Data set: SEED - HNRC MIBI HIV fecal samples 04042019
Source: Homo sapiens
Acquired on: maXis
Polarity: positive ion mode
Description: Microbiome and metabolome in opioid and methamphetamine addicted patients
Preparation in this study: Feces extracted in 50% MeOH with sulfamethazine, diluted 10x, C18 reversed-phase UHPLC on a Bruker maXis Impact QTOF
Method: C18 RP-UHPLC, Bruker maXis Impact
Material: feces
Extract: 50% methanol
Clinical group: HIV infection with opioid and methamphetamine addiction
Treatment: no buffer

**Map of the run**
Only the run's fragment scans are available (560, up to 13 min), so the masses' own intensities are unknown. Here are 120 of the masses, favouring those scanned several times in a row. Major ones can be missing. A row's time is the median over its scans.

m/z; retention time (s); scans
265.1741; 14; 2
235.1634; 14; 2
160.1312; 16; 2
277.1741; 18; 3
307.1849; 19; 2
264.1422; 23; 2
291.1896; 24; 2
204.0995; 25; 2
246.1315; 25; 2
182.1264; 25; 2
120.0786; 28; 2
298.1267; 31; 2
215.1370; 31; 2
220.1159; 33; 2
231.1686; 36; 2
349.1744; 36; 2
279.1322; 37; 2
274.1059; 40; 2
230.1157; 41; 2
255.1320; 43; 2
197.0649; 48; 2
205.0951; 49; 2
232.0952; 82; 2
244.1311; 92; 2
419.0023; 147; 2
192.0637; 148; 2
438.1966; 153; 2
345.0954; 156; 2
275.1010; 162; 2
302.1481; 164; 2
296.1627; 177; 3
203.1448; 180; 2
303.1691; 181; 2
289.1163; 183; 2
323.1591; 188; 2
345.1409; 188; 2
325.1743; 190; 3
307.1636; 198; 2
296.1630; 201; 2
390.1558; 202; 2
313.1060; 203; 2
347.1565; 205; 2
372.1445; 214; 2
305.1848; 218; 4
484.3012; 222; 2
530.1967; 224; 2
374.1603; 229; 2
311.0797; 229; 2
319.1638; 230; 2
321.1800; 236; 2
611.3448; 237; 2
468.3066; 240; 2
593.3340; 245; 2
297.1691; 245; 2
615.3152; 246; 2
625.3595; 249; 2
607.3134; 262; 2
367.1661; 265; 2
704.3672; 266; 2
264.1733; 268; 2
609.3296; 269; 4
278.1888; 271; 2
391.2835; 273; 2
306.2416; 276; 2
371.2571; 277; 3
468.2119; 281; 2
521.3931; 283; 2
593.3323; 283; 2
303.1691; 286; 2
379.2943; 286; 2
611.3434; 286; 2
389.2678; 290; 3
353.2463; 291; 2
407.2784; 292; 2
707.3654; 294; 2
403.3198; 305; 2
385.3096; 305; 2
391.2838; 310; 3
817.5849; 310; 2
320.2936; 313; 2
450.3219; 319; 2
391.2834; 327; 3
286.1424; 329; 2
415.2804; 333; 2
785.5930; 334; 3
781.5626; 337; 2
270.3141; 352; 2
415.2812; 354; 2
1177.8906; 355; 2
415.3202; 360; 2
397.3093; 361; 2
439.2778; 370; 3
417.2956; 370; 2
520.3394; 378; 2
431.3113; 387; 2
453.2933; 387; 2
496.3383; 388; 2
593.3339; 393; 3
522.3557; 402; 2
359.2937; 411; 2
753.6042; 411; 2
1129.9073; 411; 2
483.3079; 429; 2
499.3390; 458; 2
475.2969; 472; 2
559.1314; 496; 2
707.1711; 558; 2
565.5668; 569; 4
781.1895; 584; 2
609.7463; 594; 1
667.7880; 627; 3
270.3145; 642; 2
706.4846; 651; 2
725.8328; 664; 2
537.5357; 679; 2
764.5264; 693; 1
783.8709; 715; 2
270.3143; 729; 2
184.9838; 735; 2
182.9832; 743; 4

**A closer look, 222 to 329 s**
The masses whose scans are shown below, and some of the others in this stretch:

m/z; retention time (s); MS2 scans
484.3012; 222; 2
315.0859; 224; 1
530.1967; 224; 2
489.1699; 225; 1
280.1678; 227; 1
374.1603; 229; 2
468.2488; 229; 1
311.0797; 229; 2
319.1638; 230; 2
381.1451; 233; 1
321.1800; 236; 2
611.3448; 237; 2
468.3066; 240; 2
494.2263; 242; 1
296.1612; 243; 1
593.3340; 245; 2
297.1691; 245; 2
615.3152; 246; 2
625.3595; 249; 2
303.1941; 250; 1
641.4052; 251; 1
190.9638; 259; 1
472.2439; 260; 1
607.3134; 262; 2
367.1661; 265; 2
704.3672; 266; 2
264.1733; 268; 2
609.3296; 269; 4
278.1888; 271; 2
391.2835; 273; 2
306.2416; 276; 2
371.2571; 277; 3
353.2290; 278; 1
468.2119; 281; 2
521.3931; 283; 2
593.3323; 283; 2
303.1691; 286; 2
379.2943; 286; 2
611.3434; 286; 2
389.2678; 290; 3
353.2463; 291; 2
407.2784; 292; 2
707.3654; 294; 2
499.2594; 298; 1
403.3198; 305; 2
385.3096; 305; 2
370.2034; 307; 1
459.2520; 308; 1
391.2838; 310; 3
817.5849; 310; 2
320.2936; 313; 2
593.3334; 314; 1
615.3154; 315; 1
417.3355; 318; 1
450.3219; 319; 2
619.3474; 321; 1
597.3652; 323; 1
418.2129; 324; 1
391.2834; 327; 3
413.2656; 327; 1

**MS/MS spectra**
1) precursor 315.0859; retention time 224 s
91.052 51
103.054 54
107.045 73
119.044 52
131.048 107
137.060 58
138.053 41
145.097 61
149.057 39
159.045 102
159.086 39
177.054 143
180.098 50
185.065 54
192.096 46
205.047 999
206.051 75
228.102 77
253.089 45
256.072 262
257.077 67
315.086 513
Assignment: Assigned ions: 205.047 C11H9O4+, 177.054 C10H9O3+, 131.048 C9H7O+, 103.054 C8H7+. Best ion formula, uncertain: C17H15O6+.

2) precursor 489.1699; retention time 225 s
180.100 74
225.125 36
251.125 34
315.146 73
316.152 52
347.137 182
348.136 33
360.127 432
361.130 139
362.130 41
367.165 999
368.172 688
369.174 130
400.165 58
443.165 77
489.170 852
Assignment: Neutral losses: C5H7NO3 to 360.127. Formula candidates: C20H29N2O12+, score 0.44.

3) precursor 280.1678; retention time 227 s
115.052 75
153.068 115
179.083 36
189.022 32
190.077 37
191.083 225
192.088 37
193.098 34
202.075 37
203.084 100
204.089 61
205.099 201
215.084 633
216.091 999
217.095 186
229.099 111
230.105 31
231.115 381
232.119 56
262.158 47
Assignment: Assigned ions: 231.115 C18H15+, 191.083 C15H11+. Ion formula C19H22NO+; adduct and structure open. Class: Dibenzocycloheptenes.

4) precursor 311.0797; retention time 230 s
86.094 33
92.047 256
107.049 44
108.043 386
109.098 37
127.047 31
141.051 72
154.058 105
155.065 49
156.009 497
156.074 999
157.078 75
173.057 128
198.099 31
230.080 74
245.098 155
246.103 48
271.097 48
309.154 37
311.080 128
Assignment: Assigned product ions: 156.074 C6H10N3O2+, 156.009 C6H6NO2S+. [M+H]+ of Sulfadimethoxine (C12H14N4O4S); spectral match. O(C)c1nc(NS(=O)(=O)c2ccc(N)cc2)cc(OC)n1 Alternative with the same formula: Sulfadoxine (COc1ncnc(NS(=O)(=O)c2ccc(N)cc2)c1OC). Belongs to Benzenoids / Benzene and substituted derivatives.

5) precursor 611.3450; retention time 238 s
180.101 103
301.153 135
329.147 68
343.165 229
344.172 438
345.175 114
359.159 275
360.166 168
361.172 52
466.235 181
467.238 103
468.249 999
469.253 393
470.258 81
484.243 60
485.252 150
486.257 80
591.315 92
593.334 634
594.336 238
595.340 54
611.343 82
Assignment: Fragments: 468.249 C31H34NO3+, 466.235 C31H32NO3+, 344.172 C22H22N3O+, 343.165 C24H23O2+. C33H47N4O7+; most likely C33H46N4O7 as [M+H]+. No structure assigned. Class: Tetrapyrroles and derivatives.
Chance of each structure for C33H46N4O7 [M+H]+: CCC1C(C=C2NC(Cc3[nH]c(CC4NC(=O)C(C(C)O)=C4C)c(C)c3CCC(=O)O)=C(CCC(=O)O)C2C)NC(=O)C1C, p=6%; CC=C1C(O)NC(Cc2[nH]c(C=c3[nH]c(=C(O)C4NC(=O)C(C)C4CC)c(C)c3CCC(=O)O)c(CCC(=O)O)c2C)C1C, p=6%; other, p=88%

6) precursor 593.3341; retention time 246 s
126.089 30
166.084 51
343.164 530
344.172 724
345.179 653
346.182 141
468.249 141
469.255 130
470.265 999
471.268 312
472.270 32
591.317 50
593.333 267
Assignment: Assigned product ions: 470.265 C31H36NO3+, 469.255 C28H37O6+, 468.249 C31H34NO3+, 344.172 C22H22N3O+. C33H45N4O6+; most likely C33H44N4O6 as [M+H]+. No structure assigned. Class: Tetrapyrroles and derivatives.
Chance of each structure for C33H44N4O6 [M+H]+: Urobilinogen, CCC1=C(C)C(Cc2[nH]c(Cc3[nH]c(CC4NC(=O)C(C)=C4CC)c(C)c3CCC(=O)O)c(CCC(=O)O)c2C)NC1=O, p=49%; CCC1=C(C)C(Cc2[nH]c(Cc3[nH]c(CC4NC(=O)C(CC)=C4C)c(C)c3CCC(=O)O)c(CCC(=O)O)c2C)NC1=O, p=3%; CCC=C(C)C(Cc1[nH]c(C=C2N=C(CC3NC(=O)C(C)=C3CC)C(C)=C2CCC(=O)O)c(CCC(=O)O)c1C)NC=O, p=3%; other, p=45%

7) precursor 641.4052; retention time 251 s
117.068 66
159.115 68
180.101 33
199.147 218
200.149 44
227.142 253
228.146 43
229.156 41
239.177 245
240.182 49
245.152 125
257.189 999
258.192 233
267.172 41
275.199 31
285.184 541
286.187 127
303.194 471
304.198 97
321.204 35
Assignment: Fragments: 285.184 C19H25O2+, 257.189 C18H25O+. Best ion formula, uncertain: C38H57O8+.

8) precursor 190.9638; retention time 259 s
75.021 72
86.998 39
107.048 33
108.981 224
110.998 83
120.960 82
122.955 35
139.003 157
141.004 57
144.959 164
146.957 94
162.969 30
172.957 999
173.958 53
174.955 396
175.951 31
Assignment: Fragments: 144.959 C6H3Cl2+, 120.960 C4H3Cl2+, 110.998 C6H4Cl+. C7H5Cl2O2+; most likely C7H4Cl2O2 as [M+H]+. No structure assigned.

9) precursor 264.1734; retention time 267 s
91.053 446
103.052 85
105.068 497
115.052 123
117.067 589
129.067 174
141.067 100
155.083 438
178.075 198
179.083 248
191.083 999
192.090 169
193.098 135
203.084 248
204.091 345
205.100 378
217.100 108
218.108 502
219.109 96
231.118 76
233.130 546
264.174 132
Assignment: Fragments: 233.130 C18H17+, 191.083 C15H11+, 155.083 C12H11+, 117.067 C9H9+, 105.068 C8H9+, 91.053 C7H7+. Neutral formula C19H21N ([M+H]+); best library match Nortriptyline, SMILES CNCCC=C1c2ccccc2CCc2ccccc21. Alternative with the same formula: protriptyline (CNCCCC1c2ccccc2C=Cc2ccccc21). Class: Benzenoids / Dibenzocycloheptenes.

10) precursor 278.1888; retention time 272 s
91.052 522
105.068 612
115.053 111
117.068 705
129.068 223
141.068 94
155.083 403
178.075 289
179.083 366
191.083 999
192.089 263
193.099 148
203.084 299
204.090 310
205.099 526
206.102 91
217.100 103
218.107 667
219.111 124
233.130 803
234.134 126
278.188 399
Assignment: Assigned ions: 233.130 C18H17+, 191.083 C15H11+. C20H23N, seen as [M+H]+. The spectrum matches Amitriptyline, c1cccc2c1C(=CCCN(C)C)c1ccccc1CC2 (MSI level 2). Compound class: Dibenzocycloheptenes.

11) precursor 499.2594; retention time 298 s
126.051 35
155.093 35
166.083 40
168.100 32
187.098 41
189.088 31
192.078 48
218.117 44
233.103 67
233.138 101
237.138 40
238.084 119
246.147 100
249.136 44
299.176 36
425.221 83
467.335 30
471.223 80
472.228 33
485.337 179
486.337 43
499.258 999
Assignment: Neutral losses: C2H4 to 471.223.

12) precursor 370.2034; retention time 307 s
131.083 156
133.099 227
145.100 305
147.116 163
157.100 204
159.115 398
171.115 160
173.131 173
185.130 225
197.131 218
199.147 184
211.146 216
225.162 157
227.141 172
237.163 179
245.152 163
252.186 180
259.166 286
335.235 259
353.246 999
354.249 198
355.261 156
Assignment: C19H32NO4S+; most likely C19H31NO4S as [M+H]+. No structure assigned. This scan alone may not settle the call.

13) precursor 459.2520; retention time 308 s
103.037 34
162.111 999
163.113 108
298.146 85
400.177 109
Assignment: Neutral losses: C3H9N to 400.177. Formula candidates: C22H39N2O6S+, score 0.17.

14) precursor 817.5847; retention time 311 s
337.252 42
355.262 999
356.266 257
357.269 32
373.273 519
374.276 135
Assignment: Fragment formulas: 373.273 C24H37O3+, 337.252 C24H33O+. Ion formula C48H81O10+; adduct and structure open.

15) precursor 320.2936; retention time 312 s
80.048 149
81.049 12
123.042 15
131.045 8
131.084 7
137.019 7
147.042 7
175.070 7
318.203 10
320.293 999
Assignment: Best ion formula, uncertain: C21H38NO+. This scan alone may not settle the call.

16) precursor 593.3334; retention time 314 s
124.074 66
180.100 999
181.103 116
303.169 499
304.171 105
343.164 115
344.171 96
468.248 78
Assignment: Fragment formulas: 344.171 C22H22N3O+, 303.169 C17H23N2O3+, 180.100 C10H14NO2+, 124.074 C7H10NO+. Tentatively Urobilinogen, CCC1=C(C)C(Cc2[nH]c(Cc3[nH]c(CC4NC(=O)C(C)=C4CC)c(C)c3CCC(=O)O)c(CCC(=O)O)c2C)NC1=O (C33H44N4O6, [M+H]+). Class: Tetrapyrroles and derivatives.
Chance of each structure for C33H44N4O6 [M+H]+: Urobilinogen, CCC1=C(C)C(Cc2[nH]c(Cc3[nH]c(CC4NC(=O)C(C)=C4CC)c(C)c3CCC(=O)O)c(CCC(=O)O)c2C)NC1=O, p=65%; CCC1=C(C)C(Cc2[nH]c(Cc3[nH]c(CC4NC(=O)C(CC)=C4C)c(C)c3CCC(=O)O)c(CCC(=O)O)c2C)NC1=O, p=6%; other, p=29%

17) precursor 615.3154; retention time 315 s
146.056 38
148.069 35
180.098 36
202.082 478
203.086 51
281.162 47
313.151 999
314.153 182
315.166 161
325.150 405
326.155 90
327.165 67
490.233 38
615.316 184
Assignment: Elutes with scan 16, and the two masses fit one molecule, C33H44N4O6, as [M+H]+ there and [M+Na]+ here. Likely Urobilinogen, CCC1=C(C)C(Cc2[nH]c(Cc3[nH]c(CC4NC(=O)C(C)=C4CC)c(C)c3CCC(=O)O)c(CCC(=O)O)c2C)NC1=O (C33H44N4O6, [M+Na]+). Class: Tetrapyrroles and derivatives.
Chance of each structure for C33H44N4O6 [M+Na]+: Urobilinogen, CCC1=C(C)C(Cc2[nH]c(Cc3[nH]c(CC4NC(=O)C(C)=C4CC)c(C)c3CCC(=O)O)c(CCC(=O)O)c2C)NC1=O, p=71%; CCC1=C(C)C(Cc2[nH]c(Cc3[nH]c(CC4NC(=O)C(CC)=C4C)c(C)c3CCC(=O)O)c(CCC(=O)O)c2C)NC1=O, p=8%; other, p=21%

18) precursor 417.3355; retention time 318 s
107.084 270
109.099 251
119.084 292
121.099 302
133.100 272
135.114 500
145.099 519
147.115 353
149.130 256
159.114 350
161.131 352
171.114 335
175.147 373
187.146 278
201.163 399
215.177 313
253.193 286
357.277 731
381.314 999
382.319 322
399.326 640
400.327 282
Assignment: Neutral losses: 2 H2O to 381.314. Fragments: 381.314 C27H41O+, 357.277 C24H37O2+, 201.163 C15H21+, 175.147 C13H19+, 145.099 C11H13+, 135.114 C10H15+. [M+H-2H2O]+ of C27H48O5; a weak lead is 5beta-Bufol, CC(CCCC(C)(O)CO)C1CCC2C3C(O)CC4CC(O)CCC4(C)C3CC(O)C12C or something close to it. Class: Steroids and steroid derivatives.
Chance of each structure: 5beta-Bufol, CC(CCCC(C)(O)CO)C1CCC2C3C(O)CC4CC(O)CCC4(C)C3CC(O)C12C as [M+H-2H2O]+, p=9%; 3alpha,7alpha,12alpha-trihydroxy-5beta-cholestan-26-al, CC(C=O)CCCC(C)C1CCC2C3C(O)CC4CC(O)CCC4(C)C3CC(O)C12C as [M+H-H2O]+, p=8%; Latimerol, CC(CCCC(CO)CO)C1CCC2C3C(O)CC4CC(O)CCC4(C)C3CC(O)C12C as [M+H-2H2O]+, p=3%; other, p=80%

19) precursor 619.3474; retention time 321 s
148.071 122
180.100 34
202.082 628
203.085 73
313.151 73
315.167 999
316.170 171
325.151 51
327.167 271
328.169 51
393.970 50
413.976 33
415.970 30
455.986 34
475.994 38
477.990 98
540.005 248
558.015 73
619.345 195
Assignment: Likely Stercobilinogen, CCC1C(=O)NC(Cc2[nH]c(Cc3[nH]c(CC4NC(=O)C(C)C4CC)c(C)c3CCC(=O)O)c(CCC(=O)O)c2C)C1C (C33H48N4O6, [M+Na]+).
Chance of each structure for C33H48N4O6 [M+Na]+: Stercobilinogen, CCC1C(=O)NC(Cc2[nH]c(Cc3[nH]c(CC4NC(=O)C(C)C4CC)c(C)c3CCC(=O)O)c(CCC(=O)O)c2C)C1C, p=71%; other, p=29%

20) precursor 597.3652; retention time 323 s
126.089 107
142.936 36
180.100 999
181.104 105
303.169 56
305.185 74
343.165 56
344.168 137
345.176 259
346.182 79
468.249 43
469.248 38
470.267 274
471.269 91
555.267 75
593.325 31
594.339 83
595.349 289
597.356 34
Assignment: Appears at about the same time as scan 19, and the two masses fit one molecule, C33H48N4O6, as [M+Na]+ there and [M+H]+ here. Assigned ions: 470.267 C31H36NO3+, 468.249 C31H34NO3+, 345.176 C19H25N2O4+, 180.100 C10H14NO2+, 126.089 C7H12NO+. [M+H]+ of C33H48N4O6; a weak lead is Stercobilinogen, CCC1C(=O)NC(Cc2[nH]c(Cc3[nH]c(CC4NC(=O)C(C)C4CC)c(C)c3CCC(=O)O)c(CCC(=O)O)c2C)C1C or something close to it. Class: Tetrapyrroles and derivatives.
Chance of each structure for C33H48N4O6 [M+H]+: Stercobilinogen, CCC1C(=O)NC(Cc2[nH]c(Cc3[nH]c(CC4NC(=O)C(C)C4CC)c(C)c3CCC(=O)O)c(CCC(=O)O)c2C)C1C, p=41%; other, p=59%

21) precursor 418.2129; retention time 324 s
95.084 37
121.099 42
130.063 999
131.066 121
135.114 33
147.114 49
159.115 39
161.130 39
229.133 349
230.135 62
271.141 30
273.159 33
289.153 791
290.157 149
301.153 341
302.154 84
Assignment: Fragments: 289.153 C16H21N2O3+, 130.063 C9H8N+. C25H28N3O3+; most likely C25H27N3O3 as [M+H]+. No structure assigned.

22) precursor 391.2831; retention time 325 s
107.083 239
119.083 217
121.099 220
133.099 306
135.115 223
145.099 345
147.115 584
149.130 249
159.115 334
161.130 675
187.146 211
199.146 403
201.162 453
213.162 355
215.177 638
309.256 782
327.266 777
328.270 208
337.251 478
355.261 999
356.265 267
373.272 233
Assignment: Fragments: 355.261 C24H35O2+, 327.266 C23H35O+, 309.256 C23H33+, 161.130 C12H17+. Level 2: 12-Ketolithocholic acid | C24H38O4 | [M+H]+ | CC(CCC(=O)O)C1CCC2C3CCC4CC(O)CCC4(C)C3CC(=O)C12C. Class: Lipids and lipid-like molecules > Steroids and steroid derivatives.

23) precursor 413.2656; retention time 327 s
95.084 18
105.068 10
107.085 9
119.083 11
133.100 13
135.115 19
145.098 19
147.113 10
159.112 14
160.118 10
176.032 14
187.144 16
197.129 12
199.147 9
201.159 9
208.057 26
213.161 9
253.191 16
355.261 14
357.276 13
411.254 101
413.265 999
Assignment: Elutes with scan 22, and the two masses fit one molecule, C24H38O4, as [M+H]+ there and [M+Na]+ here. That would make the ion C24H38NaO4+.
Chance of each structure for C24H38O4 [M+Na]+: Apocholic acid, CC(CCC(=O)O)C1CCC2=C3CCC4CC(O)CCC4(C)C3CC(O)C21C, p=35%; 3alpha,12beta-Dihydroxy-5beta-chol-6-en-24-oic Acid, CC(CCC(=O)O)C1CCC2C3C=CC4CC(O)CCC4(C)C3CC(O)C12C, p=4%; other, p=61%

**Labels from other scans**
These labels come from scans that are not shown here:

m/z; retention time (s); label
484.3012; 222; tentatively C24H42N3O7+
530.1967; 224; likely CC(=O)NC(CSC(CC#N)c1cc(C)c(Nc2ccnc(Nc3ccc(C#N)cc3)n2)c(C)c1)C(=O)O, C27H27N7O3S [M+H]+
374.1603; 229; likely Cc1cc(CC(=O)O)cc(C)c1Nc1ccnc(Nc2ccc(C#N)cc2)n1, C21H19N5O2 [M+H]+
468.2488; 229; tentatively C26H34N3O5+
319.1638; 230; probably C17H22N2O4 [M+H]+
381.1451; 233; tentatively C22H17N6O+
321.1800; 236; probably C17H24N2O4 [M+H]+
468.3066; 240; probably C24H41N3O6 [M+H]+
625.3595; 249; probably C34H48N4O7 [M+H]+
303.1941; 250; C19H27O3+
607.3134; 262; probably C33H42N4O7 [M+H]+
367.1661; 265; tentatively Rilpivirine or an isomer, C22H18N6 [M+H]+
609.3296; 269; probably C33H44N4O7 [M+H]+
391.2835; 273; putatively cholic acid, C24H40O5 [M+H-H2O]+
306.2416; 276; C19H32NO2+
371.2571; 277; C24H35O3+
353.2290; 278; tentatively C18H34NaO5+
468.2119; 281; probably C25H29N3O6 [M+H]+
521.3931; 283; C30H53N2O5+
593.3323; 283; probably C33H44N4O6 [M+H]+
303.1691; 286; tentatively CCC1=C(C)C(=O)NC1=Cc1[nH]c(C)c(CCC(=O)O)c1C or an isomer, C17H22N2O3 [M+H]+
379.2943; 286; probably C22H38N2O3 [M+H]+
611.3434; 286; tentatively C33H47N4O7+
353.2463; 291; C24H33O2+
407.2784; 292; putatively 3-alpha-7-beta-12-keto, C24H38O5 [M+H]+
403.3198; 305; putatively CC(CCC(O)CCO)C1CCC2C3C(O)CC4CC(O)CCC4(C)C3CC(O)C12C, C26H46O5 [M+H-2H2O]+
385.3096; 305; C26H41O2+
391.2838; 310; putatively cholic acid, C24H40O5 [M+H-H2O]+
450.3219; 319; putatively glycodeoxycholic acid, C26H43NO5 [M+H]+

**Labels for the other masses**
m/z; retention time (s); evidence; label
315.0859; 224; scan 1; tentatively C17H15O6+
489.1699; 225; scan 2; unknown
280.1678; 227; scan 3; C19H22NO+
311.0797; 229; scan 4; putatively Sulfadimethoxine or an isomer, C12H14N4O4S [M+H]+, often an added standard
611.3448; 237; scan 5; probably C33H46N4O7 [M+H]+
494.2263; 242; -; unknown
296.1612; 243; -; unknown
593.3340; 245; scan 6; probably C33H44N4O6 [M+H]+
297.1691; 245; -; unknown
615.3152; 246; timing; probably [M+Na]+ of the molecule that gives 593.3340 (C33H44N4O6)
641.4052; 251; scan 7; tentatively C38H57O8+
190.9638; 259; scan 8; probably C7H4Cl2O2 [M+H]+
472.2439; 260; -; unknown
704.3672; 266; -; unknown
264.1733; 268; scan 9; putatively Nortriptyline or an isomer, C19H21N [M+H]+
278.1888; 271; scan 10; putatively Amitriptyline, C20H23N [M+H]+
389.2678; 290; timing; probably [M+H-H2O]+ of the molecule that gives 407.2784 (putatively 3-alpha-7-beta-12-keto)
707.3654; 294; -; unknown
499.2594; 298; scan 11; unknown
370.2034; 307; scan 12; probably C19H31NO4S [M+H]+
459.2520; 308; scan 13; unknown
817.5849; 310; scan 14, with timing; probably [2M+H]+ of the molecule that gives 391.2838 (putatively cholic acid)
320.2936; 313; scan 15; tentatively C21H38NO+
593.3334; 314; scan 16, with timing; probably [M+H]+ of the molecule that gives 615.3154 (likely Urobilinogen)
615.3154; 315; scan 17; likely Urobilinogen, C33H44N4O6 [M+Na]+
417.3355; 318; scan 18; tentatively 5beta-Bufol or an isomer, C27H48O5 [M+H-2H2O]+
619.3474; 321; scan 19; likely Stercobilinogen, C33H48N4O6 [M+Na]+
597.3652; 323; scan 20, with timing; probably [M+H]+ of the molecule that gives 619.3474 (likely Stercobilinogen)
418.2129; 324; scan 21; probably C25H27N3O3 [M+H]+
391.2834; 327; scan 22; putatively 12-Ketolithocholic acid, C24H38O4 [M+H]+
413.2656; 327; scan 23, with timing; probably [M+Na]+ of the molecule that gives 391.2834 (putatively 12-Ketolithocholic acid)

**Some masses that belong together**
- At 245 s, 2 masses probably come from one molecule, C33H44N4O6: 593.3340 [M+H]+ and 615.3152 [M+Na]+.
- At 292 s, 2 masses probably come from one molecule, putatively 3-alpha-7-beta-12-keto (C24H38O5): 407.2784 [M+H]+ and 389.2678 [M+H-H2O]+.
- At 310 s, 2 masses probably come from one molecule, putatively cholic acid (C24H40O5): 391.2838 [M+H-H2O]+ and 817.5849 [2M+H]+.
- At 315 s, 2 masses probably come from one molecule, likely Urobilinogen (C33H44N4O6): 615.3154 [M+Na]+ and 593.3334 [M+H]+.
- At 321 s, 2 masses probably come from one molecule, likely Stercobilinogen (C33H48N4O6): 619.3474 [M+Na]+ and 597.3652 [M+H]+.
- At 327 s, 2 masses probably come from one molecule, putatively 12-Ketolithocholic acid (C24H38O4): 391.2834 [M+H]+ and 413.2656 [M+Na]+.